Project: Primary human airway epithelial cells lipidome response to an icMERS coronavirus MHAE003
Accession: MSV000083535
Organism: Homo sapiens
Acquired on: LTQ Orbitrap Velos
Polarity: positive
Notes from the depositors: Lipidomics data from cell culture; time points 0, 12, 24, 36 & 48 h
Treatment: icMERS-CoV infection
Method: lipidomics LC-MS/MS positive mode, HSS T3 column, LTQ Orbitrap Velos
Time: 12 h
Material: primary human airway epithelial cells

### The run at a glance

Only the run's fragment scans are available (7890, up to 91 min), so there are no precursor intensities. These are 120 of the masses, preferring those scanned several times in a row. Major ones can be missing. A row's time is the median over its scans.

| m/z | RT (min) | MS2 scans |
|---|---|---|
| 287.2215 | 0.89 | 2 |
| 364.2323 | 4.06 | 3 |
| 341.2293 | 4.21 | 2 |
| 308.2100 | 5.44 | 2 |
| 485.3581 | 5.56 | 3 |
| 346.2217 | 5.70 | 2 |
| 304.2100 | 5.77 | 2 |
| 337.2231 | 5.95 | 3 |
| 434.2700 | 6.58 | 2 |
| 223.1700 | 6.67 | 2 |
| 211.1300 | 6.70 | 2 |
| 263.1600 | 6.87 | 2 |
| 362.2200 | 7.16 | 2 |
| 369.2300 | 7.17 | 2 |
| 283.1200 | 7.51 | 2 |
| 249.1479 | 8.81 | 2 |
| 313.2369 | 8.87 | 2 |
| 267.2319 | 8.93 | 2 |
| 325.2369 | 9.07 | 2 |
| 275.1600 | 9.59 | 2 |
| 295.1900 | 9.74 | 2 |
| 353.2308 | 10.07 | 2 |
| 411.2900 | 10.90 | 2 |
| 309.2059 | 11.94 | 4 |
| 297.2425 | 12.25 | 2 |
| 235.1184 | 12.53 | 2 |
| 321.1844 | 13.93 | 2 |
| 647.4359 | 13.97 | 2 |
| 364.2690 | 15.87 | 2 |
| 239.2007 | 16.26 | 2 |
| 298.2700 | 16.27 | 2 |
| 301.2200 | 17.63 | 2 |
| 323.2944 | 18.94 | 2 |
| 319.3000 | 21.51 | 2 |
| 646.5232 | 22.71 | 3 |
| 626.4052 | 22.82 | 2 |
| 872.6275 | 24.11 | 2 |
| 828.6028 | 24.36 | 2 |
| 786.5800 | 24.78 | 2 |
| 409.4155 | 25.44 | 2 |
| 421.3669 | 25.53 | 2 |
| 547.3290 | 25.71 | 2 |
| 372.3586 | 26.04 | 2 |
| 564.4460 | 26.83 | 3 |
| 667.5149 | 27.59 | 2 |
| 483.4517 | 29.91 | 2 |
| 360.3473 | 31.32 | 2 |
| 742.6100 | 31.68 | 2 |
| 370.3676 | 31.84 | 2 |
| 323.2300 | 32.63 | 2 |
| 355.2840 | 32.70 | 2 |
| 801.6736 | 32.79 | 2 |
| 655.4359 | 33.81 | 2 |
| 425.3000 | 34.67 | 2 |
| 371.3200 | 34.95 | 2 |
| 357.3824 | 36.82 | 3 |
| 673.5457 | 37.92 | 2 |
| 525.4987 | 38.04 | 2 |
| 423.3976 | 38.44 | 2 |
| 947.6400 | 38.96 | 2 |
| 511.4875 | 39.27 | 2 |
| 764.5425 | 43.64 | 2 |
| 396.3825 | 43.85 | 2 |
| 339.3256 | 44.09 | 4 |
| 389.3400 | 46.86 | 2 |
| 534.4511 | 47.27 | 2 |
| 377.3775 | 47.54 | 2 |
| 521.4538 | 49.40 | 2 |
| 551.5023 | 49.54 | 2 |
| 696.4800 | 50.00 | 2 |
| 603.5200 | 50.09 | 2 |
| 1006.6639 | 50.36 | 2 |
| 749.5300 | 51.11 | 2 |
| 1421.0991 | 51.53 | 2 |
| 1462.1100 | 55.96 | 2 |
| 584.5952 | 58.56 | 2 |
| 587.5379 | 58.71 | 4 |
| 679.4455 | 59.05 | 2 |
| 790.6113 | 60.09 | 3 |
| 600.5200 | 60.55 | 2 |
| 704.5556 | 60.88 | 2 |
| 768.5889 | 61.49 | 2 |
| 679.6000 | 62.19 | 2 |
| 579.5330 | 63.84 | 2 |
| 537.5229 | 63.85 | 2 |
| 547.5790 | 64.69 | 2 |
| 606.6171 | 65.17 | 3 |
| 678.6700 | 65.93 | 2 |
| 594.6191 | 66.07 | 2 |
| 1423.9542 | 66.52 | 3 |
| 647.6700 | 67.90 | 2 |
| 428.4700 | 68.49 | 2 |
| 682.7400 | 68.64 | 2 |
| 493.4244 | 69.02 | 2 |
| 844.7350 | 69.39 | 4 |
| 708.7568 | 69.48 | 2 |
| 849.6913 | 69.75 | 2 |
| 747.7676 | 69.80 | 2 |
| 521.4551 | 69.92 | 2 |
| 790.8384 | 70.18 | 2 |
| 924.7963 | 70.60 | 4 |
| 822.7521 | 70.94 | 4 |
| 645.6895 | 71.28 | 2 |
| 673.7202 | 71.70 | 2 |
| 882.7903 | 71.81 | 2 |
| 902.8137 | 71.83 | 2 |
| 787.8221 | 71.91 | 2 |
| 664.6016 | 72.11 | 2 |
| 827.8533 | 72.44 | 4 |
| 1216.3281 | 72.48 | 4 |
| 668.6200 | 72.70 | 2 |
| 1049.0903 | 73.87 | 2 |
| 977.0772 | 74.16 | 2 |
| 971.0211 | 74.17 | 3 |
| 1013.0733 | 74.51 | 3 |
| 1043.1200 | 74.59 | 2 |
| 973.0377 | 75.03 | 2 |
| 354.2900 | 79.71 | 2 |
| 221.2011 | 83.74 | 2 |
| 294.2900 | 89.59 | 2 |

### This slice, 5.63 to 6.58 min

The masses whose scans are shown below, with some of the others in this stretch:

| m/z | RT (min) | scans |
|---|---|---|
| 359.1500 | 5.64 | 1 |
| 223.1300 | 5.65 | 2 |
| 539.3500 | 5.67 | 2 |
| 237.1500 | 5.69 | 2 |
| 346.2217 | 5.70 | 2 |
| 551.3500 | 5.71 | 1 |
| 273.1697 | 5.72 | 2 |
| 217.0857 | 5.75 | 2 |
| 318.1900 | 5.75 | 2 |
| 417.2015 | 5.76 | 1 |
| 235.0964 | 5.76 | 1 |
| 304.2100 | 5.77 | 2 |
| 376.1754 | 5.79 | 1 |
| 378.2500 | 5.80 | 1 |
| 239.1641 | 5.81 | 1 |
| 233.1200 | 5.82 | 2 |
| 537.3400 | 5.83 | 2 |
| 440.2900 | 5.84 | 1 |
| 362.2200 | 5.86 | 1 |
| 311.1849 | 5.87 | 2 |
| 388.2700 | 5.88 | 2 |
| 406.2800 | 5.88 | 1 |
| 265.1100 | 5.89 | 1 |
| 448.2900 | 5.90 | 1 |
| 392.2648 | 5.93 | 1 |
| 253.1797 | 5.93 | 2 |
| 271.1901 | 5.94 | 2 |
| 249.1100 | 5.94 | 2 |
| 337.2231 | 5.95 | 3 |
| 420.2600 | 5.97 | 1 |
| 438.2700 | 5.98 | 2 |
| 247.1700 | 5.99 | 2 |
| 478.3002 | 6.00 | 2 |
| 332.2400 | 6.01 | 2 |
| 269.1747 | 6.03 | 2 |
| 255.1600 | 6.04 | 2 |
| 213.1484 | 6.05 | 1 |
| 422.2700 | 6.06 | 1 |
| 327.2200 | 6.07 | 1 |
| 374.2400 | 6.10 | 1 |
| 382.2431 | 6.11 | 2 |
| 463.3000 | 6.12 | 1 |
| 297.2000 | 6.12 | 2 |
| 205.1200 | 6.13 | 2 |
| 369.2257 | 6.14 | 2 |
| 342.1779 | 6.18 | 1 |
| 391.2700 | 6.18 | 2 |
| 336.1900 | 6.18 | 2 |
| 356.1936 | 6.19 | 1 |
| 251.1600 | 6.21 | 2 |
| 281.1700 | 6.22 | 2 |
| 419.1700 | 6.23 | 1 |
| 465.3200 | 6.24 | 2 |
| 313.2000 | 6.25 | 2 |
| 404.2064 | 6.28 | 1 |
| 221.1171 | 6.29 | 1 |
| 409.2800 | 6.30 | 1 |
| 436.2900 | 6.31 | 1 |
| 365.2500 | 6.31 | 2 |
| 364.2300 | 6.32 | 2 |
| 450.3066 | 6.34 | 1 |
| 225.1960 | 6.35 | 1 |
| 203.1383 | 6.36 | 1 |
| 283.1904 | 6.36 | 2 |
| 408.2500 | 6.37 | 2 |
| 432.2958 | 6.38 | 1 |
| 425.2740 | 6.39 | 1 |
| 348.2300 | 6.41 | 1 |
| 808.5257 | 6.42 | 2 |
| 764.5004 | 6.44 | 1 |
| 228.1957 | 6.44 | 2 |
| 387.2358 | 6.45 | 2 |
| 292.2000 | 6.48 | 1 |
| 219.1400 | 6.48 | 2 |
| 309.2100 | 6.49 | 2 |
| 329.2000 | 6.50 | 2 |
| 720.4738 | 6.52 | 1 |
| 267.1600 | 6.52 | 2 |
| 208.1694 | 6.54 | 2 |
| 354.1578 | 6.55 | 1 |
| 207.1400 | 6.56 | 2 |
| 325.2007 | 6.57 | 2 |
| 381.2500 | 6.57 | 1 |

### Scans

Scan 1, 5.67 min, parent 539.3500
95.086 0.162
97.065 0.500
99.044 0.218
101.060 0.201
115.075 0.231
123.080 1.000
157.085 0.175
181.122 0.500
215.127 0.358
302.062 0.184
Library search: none. Ranked ion formulas (unconfirmed): C29H51N2O5S+, score 0.32. By mass alone: 123.080 C8H11O+, 101.060 C5H9O2+, 99.044 C5H7O2+, 97.065 C6H9O+, 95.086 C7H11+.

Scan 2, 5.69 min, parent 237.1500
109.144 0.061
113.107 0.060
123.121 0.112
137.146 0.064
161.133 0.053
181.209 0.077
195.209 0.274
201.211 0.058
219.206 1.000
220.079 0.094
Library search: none. No confident formula. By mass alone: 161.133 C12H17+.

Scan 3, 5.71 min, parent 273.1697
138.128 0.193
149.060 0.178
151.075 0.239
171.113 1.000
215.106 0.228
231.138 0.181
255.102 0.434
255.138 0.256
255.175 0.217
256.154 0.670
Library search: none. No confident formula. By mass alone: 138.128 C9H16N+.

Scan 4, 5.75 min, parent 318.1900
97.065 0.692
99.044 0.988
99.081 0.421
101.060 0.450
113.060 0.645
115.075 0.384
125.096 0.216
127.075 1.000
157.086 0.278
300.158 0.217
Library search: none. Ranked ion formulas (unconfirmed): C15H28NO6+, score 0.73. Assuming C15H28NO6+: fragment formulas: 157.086 C8H13O3+, 127.075 C7H11O2+, 125.096 C8H13O+, 115.075 C6H11O2+, 113.060 C6H9O2+, 101.060 C5H9O2+, 99.081 C6H11O+, 99.044 C5H7O2+, 97.065 C6H9O+.

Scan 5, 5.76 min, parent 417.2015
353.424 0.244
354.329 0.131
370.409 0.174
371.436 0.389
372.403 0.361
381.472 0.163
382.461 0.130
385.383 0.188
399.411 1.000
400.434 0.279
Tentative composition C22H29N2O6+. This ion alone may not settle the call. Much of the strong signal is not assigned to this ion.

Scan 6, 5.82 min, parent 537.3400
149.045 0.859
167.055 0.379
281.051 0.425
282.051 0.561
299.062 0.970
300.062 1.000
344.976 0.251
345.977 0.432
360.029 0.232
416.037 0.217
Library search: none. No confident formula.

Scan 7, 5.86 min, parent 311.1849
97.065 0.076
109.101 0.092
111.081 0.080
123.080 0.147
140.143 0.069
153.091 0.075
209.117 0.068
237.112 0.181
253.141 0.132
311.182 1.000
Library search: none. No confident formula. By mass alone: 140.143 C9H18N+, 123.080 C8H11O+, 111.081 C7H11O+, 109.101 C8H13+, 97.065 C6H9O+.

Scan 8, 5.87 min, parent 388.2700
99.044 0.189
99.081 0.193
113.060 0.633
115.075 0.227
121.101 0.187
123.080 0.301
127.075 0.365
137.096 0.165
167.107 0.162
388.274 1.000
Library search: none. Ranked ion formulas (unconfirmed): C20H38NO6+, score 0.33. By mass alone: 137.096 C9H13O+, 121.101 C9H13+, 113.060 C6H9O2+, 99.081 C6H11O+, 99.044 C5H7O2+.

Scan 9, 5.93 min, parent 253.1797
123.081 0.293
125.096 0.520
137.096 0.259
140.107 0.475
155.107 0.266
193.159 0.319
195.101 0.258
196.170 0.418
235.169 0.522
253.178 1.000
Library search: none. No confident formula. Neutral losses: H2O to 235.169, C2H4O2 to 193.159. By mass alone: 137.096 C9H13O+, 125.096 C8H13O+, 123.081 C8H11O+.

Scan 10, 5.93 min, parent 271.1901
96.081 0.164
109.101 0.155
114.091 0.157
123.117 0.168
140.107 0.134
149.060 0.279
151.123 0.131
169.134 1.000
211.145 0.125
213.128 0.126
Tentative composition C15H27O4+. This scan alone may not settle the call.

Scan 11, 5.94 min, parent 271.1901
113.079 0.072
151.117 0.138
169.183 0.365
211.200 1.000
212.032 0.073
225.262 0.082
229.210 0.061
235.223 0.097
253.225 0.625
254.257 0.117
Tentative composition C15H27O4+. This scan alone may not settle the call. Much of the strong signal is not assigned to this ion.

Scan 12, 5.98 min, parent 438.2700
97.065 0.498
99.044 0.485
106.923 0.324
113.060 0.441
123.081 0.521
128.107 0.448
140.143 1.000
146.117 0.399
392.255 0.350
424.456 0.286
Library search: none. No confident formula. By mass alone: 140.143 C9H18N+, 128.107 C7H14NO+, 123.081 C8H11O+, 99.044 C5H7O2+, 97.065 C6H9O+.

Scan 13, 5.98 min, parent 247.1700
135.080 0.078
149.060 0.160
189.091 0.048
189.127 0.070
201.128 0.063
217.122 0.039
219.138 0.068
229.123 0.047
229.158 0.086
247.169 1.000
Likely formula C16H22O2 ([M+H]+, ion C16H23O2+). Confidence 0.75.
Peak assignments:
  135.080 C9H11O+ (loss of C7H12O)
  149.060 C9H9O2+ (loss of C7H14)
  189.091 C12H13O2+ (loss of C4H10)
  189.127 C13H17O+ (loss of C3H6O)
  201.128 C14H17O+ (loss of C2H6O)
  217.122 C14H17O2+ (loss of C2H6)
  219.138 C14H19O2+ (loss of C2H4)
  229.158 C16H21O+ (loss of H2O)
  247.169 C16H23O2+ precursor

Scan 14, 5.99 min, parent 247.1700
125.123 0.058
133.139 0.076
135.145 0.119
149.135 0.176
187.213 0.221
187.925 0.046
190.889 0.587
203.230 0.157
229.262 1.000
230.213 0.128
Tentative composition C16H23O2+. This scan alone may not settle the call. Much of the strong signal is not assigned to this ion.

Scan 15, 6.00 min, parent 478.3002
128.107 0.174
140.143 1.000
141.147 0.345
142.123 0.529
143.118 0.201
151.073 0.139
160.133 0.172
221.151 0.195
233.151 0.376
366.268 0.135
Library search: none. No confident formula. By mass alone: 160.133 C8H18NO2+, 143.118 C7H15N2O+, 140.143 C9H18N+.

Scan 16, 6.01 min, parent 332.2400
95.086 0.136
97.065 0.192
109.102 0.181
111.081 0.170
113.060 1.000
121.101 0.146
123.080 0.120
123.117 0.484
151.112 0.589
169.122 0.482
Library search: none. No confident formula. By mass alone: 123.117 C9H15+, 121.101 C9H13+, 113.060 C6H9O2+, 111.081 C7H11O+, 109.102 C8H13+, 97.065 C6H9O+, 95.086 C7H11+.

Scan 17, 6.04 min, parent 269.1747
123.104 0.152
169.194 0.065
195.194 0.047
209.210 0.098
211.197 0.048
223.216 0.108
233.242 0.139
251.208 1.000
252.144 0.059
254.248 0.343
Ion formula C15H25O4+; adduct and structure open. This scan alone may not settle the call. Much of the strong signal is not assigned to this ion.

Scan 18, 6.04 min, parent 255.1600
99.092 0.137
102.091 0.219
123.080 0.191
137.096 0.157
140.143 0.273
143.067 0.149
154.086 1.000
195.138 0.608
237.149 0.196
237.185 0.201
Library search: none. No confident formula. By mass alone: 137.096 C9H13O+, 123.080 C8H11O+, 102.091 C5H12NO+.

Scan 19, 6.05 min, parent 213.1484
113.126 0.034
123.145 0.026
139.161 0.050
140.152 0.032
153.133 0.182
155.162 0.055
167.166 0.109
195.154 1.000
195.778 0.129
Ion formula C12H21O3+; adduct and structure open. This scan alone may not settle the call. Much of the strong signal is not assigned to this ion.

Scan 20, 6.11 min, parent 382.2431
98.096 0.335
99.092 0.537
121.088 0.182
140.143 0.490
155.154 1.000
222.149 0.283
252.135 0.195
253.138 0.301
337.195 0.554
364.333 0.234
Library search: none. No confident formula. By mass alone: 155.154 C9H19N2+, 140.143 C9H18N+, 99.092 C5H11N2+, 98.096 C6H12N+.

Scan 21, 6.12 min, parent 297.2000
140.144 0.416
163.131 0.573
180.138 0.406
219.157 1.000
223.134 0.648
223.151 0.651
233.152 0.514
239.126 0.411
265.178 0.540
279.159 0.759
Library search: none. No confident formula. By mass alone: 140.144 C9H18N+.

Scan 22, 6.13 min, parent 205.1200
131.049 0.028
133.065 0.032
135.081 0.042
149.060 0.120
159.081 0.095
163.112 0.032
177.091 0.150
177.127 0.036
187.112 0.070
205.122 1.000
Likely formula C13H16O2 ([M+H]+, ion C13H17O2+). Confidence 0.76.
Peak assignments:
  131.049 C9H7O+ (loss of C4H10O)
  133.065 C9H9O+ (loss of C4H8O)
  135.081 C9H11O+ (loss of C4H6O)
  149.060 C9H9O2+ (loss of C4H8)
  159.081 C11H11O+ (loss of C2H6O)
  163.112 C11H15O+ (loss of C2H2O)
  177.091 C11H13O2+ (loss of C2H4)
  177.127 C12H17O+ (loss of CO)
  187.112 C13H15O+ (loss of H2O)
  205.122 C13H17O2+ precursor

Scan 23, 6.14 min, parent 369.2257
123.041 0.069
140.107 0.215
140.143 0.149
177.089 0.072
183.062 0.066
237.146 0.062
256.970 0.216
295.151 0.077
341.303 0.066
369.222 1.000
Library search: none. No confident formula. By mass alone: 140.143 C9H18N+.

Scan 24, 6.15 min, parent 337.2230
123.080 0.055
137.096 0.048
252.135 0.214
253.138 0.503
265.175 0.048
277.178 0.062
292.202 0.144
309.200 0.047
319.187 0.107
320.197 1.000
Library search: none. No confident formula. Neutral losses: NH3 to 320.197, CH3NO to 292.202.

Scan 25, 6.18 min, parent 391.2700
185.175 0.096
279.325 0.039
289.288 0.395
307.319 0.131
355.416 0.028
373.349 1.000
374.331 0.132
Ion formula C21H35N4O3+; adduct and structure open. This scan alone may not settle the call. Much of the strong signal is not assigned to this ion.

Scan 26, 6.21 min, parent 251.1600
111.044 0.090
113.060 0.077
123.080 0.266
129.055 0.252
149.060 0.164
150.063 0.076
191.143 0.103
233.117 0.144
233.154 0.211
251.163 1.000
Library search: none. No confident formula. By mass alone: 129.055 C6H9O3+, 113.060 C6H9O2+.

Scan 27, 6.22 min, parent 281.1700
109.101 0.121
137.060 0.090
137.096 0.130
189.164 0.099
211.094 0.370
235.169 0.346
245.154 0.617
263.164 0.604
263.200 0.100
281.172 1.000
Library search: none. No confident formula. By mass alone: 109.101 C8H13+.

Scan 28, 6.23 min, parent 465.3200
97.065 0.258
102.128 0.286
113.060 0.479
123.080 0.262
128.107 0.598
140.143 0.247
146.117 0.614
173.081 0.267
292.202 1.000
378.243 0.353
Tentative composition C27H45O6+.

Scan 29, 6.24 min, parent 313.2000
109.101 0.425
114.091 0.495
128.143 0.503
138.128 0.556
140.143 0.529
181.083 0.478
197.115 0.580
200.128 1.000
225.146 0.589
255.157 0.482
Tentative composition C17H29O5+.

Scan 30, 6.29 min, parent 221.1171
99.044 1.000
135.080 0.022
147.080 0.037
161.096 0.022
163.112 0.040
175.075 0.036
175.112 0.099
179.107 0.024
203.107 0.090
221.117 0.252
Ion formula C13H17O3+; adduct and structure open. Confidence 1.00.
Peak assignments:
  99.044 C5H7O2+ (loss of C8H10O)
  175.112 C12H15O+ (loss of CH2O2)
  203.107 C13H15O2+ (loss of H2O)
  221.117 C13H17O3+ precursor

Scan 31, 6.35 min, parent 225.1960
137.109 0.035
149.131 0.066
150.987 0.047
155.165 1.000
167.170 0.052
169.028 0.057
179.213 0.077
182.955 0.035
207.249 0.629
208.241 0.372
Tentative composition C13H25N2O+. This scan alone may not settle the call. Much of the strong signal is not assigned to this ion.

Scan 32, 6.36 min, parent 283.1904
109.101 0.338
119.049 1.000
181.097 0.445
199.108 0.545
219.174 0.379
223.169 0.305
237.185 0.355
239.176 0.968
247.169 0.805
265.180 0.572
Tentative composition C16H27O4+. Confidence 0.90.
Peak assignments:
  109.101 C8H13+ (loss of C8H14O4)
  119.049 C8H7O+
  219.174 C15H23O+ (loss of CH2O2 + H2O)
  223.169 C14H23O2+ (loss of C2H4O2)
  237.185 C15H25O2+ (loss of CH2O2)
  247.169 C16H23O2+ (loss of 2 H2O)
  265.180 C16H25O3+ (loss of H2O)

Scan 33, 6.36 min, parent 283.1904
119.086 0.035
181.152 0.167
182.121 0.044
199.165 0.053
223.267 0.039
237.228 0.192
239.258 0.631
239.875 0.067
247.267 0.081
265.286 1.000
Tentative composition C16H27O4+. This scan alone may not settle the call. Much of the strong signal is not assigned to this ion.

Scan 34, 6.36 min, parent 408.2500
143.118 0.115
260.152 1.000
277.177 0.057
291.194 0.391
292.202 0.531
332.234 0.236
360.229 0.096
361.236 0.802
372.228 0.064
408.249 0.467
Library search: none. Ranked ion formulas (unconfirmed): C21H34N3O5+, score 0.30. By mass alone: 143.118 C7H15N2O+.

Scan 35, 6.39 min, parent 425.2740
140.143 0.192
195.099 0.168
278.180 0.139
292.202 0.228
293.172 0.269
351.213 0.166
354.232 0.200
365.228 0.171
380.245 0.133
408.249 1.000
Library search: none. No confident formula. Neutral losses: NH3 to 408.249. By mass alone: 140.143 C9H18N+.

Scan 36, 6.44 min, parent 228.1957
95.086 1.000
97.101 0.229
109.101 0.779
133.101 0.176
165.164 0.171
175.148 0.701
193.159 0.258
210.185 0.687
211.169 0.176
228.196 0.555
Ion formula C13H26NO2+; adduct and structure open. Confidence 1.00. Class: Fatty Acyls.
Peak assignments:
  95.086 C7H11+ (loss of C6H15NO2)
  97.101 C7H13+ (loss of C6H13NO2)
  109.101 C8H13+ (loss of C5H13NO2)
  133.101 C10H13+
  165.164 C12H21+ (loss of CH5NO2)
  175.148 C13H19+ (loss of 2 H2O + NH3)
  193.159 C13H21O+ (loss of H2O + NH3)
  210.185 C13H24NO+ (loss of H2O)
  211.169 C13H23O2+ (loss of NH3)
  228.196 C13H26NO2+ precursor

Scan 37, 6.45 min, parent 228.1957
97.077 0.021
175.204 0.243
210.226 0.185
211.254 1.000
Ion formula C13H26NO2+; adduct and structure open. Much of the strong signal is not assigned to this ion.

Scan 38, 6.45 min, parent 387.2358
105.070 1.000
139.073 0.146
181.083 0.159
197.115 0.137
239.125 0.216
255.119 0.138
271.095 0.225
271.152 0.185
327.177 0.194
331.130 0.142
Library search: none. No confident formula. By mass alone: 105.070 C8H9+.

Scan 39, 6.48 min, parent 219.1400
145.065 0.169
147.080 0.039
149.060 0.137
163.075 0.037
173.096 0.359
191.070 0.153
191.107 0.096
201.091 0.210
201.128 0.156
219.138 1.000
Likely formula C14H18O2 ([M+H]+, ion C14H19O2+). Confidence 0.82.
Peak assignments:
  145.065 C10H9O+ (loss of C4H10O)
  147.080 C10H11O+ (loss of C4H8O)
  149.060 C9H9O2+ (loss of C5H10)
  163.075 C10H11O2+ (loss of C4H8)
  173.096 C12H13O+ (loss of C2H6O)
  191.107 C12H15O2+ (loss of C2H4)
  201.128 C14H17O+ (loss of H2O)
  219.138 C14H19O2+ precursor

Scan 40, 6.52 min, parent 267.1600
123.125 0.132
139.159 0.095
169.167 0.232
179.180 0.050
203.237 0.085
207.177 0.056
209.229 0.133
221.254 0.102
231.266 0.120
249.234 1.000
Ion formula C15H23O4+; adduct and structure open. This scan alone may not settle the call. Much of the strong signal is not assigned to this ion.

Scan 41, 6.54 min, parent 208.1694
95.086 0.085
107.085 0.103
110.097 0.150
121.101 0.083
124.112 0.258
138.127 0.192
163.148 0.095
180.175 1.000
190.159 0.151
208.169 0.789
Ion formula C13H22NO+; adduct and structure open. Confidence 0.93.
Peak assignments:
  95.086 C7H11+ (loss of C6H11NO)
  107.085 C8H11+ (loss of C5H11NO)
  110.097 C7H12N+ (loss of C6H10O)
  121.101 C9H13+ (loss of C4H9NO)
  124.112 C8H14N+ (loss of C5H8O)
  138.127 C9H16N+ (loss of C4H6O)
  163.148 C12H19+ (loss of CH3NO)
  180.175 C12H22N+ (loss of CO)
  190.159 C13H20N+ (loss of H2O)
  208.169 C13H22NO+ precursor

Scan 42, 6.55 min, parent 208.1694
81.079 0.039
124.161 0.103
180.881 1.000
Ion formula C13H22NO+; adduct and structure open. This scan alone may not settle the call. Much of the strong signal is not assigned to this ion.

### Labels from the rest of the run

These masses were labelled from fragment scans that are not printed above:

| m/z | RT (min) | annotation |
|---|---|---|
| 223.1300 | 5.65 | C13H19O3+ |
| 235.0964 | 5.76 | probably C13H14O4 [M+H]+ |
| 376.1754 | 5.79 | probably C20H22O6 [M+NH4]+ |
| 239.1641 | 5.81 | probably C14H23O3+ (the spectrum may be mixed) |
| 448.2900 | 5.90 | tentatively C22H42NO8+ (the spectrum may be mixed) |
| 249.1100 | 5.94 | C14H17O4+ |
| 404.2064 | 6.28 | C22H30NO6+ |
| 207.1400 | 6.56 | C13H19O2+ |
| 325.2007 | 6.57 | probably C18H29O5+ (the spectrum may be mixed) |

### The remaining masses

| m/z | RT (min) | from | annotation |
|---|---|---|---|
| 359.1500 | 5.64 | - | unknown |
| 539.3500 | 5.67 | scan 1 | unknown |
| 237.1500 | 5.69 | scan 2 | unknown |
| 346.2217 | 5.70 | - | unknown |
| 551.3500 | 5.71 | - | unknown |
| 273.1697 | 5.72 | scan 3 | unknown |
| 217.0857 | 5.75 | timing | probably [M+H-H2O]+ of the molecule that gives 235.0964 (C13H14O4) |
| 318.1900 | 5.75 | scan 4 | unknown |
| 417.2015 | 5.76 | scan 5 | tentatively C22H29N2O6+ (the spectrum may be mixed) |
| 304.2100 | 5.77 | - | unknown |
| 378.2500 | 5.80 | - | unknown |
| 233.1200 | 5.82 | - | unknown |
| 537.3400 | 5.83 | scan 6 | unknown |
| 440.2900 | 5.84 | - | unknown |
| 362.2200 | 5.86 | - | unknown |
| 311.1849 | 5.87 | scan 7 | unknown |
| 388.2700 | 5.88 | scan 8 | unknown |
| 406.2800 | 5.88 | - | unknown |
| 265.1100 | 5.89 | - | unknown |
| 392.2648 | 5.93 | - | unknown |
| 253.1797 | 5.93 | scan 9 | unknown |
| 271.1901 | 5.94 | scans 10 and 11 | tentatively C15H27O4+ |
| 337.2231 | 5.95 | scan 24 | unknown |
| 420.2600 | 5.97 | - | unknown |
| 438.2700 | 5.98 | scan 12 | unknown |
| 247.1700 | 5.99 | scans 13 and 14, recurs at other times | probably C16H22O2 [M+H]+ (perhaps background, or a peak's tail) |
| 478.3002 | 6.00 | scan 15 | unknown |
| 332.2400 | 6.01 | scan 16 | unknown |
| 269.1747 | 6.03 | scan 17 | probably C15H25O4+ (the spectrum may be mixed) |
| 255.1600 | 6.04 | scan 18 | unknown |
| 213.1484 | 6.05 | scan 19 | probably C12H21O3+ (the spectrum may be mixed) |
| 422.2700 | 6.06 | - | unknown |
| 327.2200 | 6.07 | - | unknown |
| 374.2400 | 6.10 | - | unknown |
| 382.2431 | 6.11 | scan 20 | unknown |
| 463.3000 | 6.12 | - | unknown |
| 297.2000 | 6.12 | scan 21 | unknown |
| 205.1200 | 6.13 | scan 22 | probably C13H16O2 [M+H]+ |
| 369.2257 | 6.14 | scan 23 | unknown |
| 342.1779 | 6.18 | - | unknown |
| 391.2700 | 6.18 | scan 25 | probably C21H35N4O3+ (the spectrum may be mixed) |
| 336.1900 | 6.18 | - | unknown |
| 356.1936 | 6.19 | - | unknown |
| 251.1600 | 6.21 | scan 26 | unknown |
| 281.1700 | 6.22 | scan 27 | unknown |
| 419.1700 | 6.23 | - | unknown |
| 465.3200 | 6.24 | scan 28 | tentatively C27H45O6+ |
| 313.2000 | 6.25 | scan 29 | tentatively C17H29O5+ |
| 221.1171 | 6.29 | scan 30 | C13H17O3+ |
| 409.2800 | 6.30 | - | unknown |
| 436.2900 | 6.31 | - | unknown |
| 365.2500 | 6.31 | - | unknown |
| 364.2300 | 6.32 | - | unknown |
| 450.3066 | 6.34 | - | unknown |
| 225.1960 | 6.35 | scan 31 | tentatively C13H25N2O+ (the spectrum may be mixed) |
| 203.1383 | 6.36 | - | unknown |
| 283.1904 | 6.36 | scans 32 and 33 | tentatively C16H27O4+ |
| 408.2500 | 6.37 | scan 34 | unknown |
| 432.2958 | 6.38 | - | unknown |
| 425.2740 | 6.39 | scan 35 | unknown |
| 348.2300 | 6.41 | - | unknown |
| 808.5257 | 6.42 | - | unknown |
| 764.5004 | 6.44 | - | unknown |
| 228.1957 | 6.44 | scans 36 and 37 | C13H26NO2+ |
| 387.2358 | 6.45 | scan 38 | unknown |
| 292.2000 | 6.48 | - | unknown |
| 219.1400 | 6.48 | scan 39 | probably C14H18O2 [M+H]+ |
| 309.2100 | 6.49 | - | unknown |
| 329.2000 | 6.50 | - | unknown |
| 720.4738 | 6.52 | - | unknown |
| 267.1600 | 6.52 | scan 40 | probably C15H23O4+ (the spectrum may be mixed) |
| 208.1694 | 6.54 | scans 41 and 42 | C13H22NO+ |
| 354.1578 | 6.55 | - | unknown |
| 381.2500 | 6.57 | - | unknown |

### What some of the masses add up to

- At 5.76 min, 2 masses probably come from one molecule, C13H14O4: 235.0964 [M+H]+ and 217.0857 [M+H-H2O]+.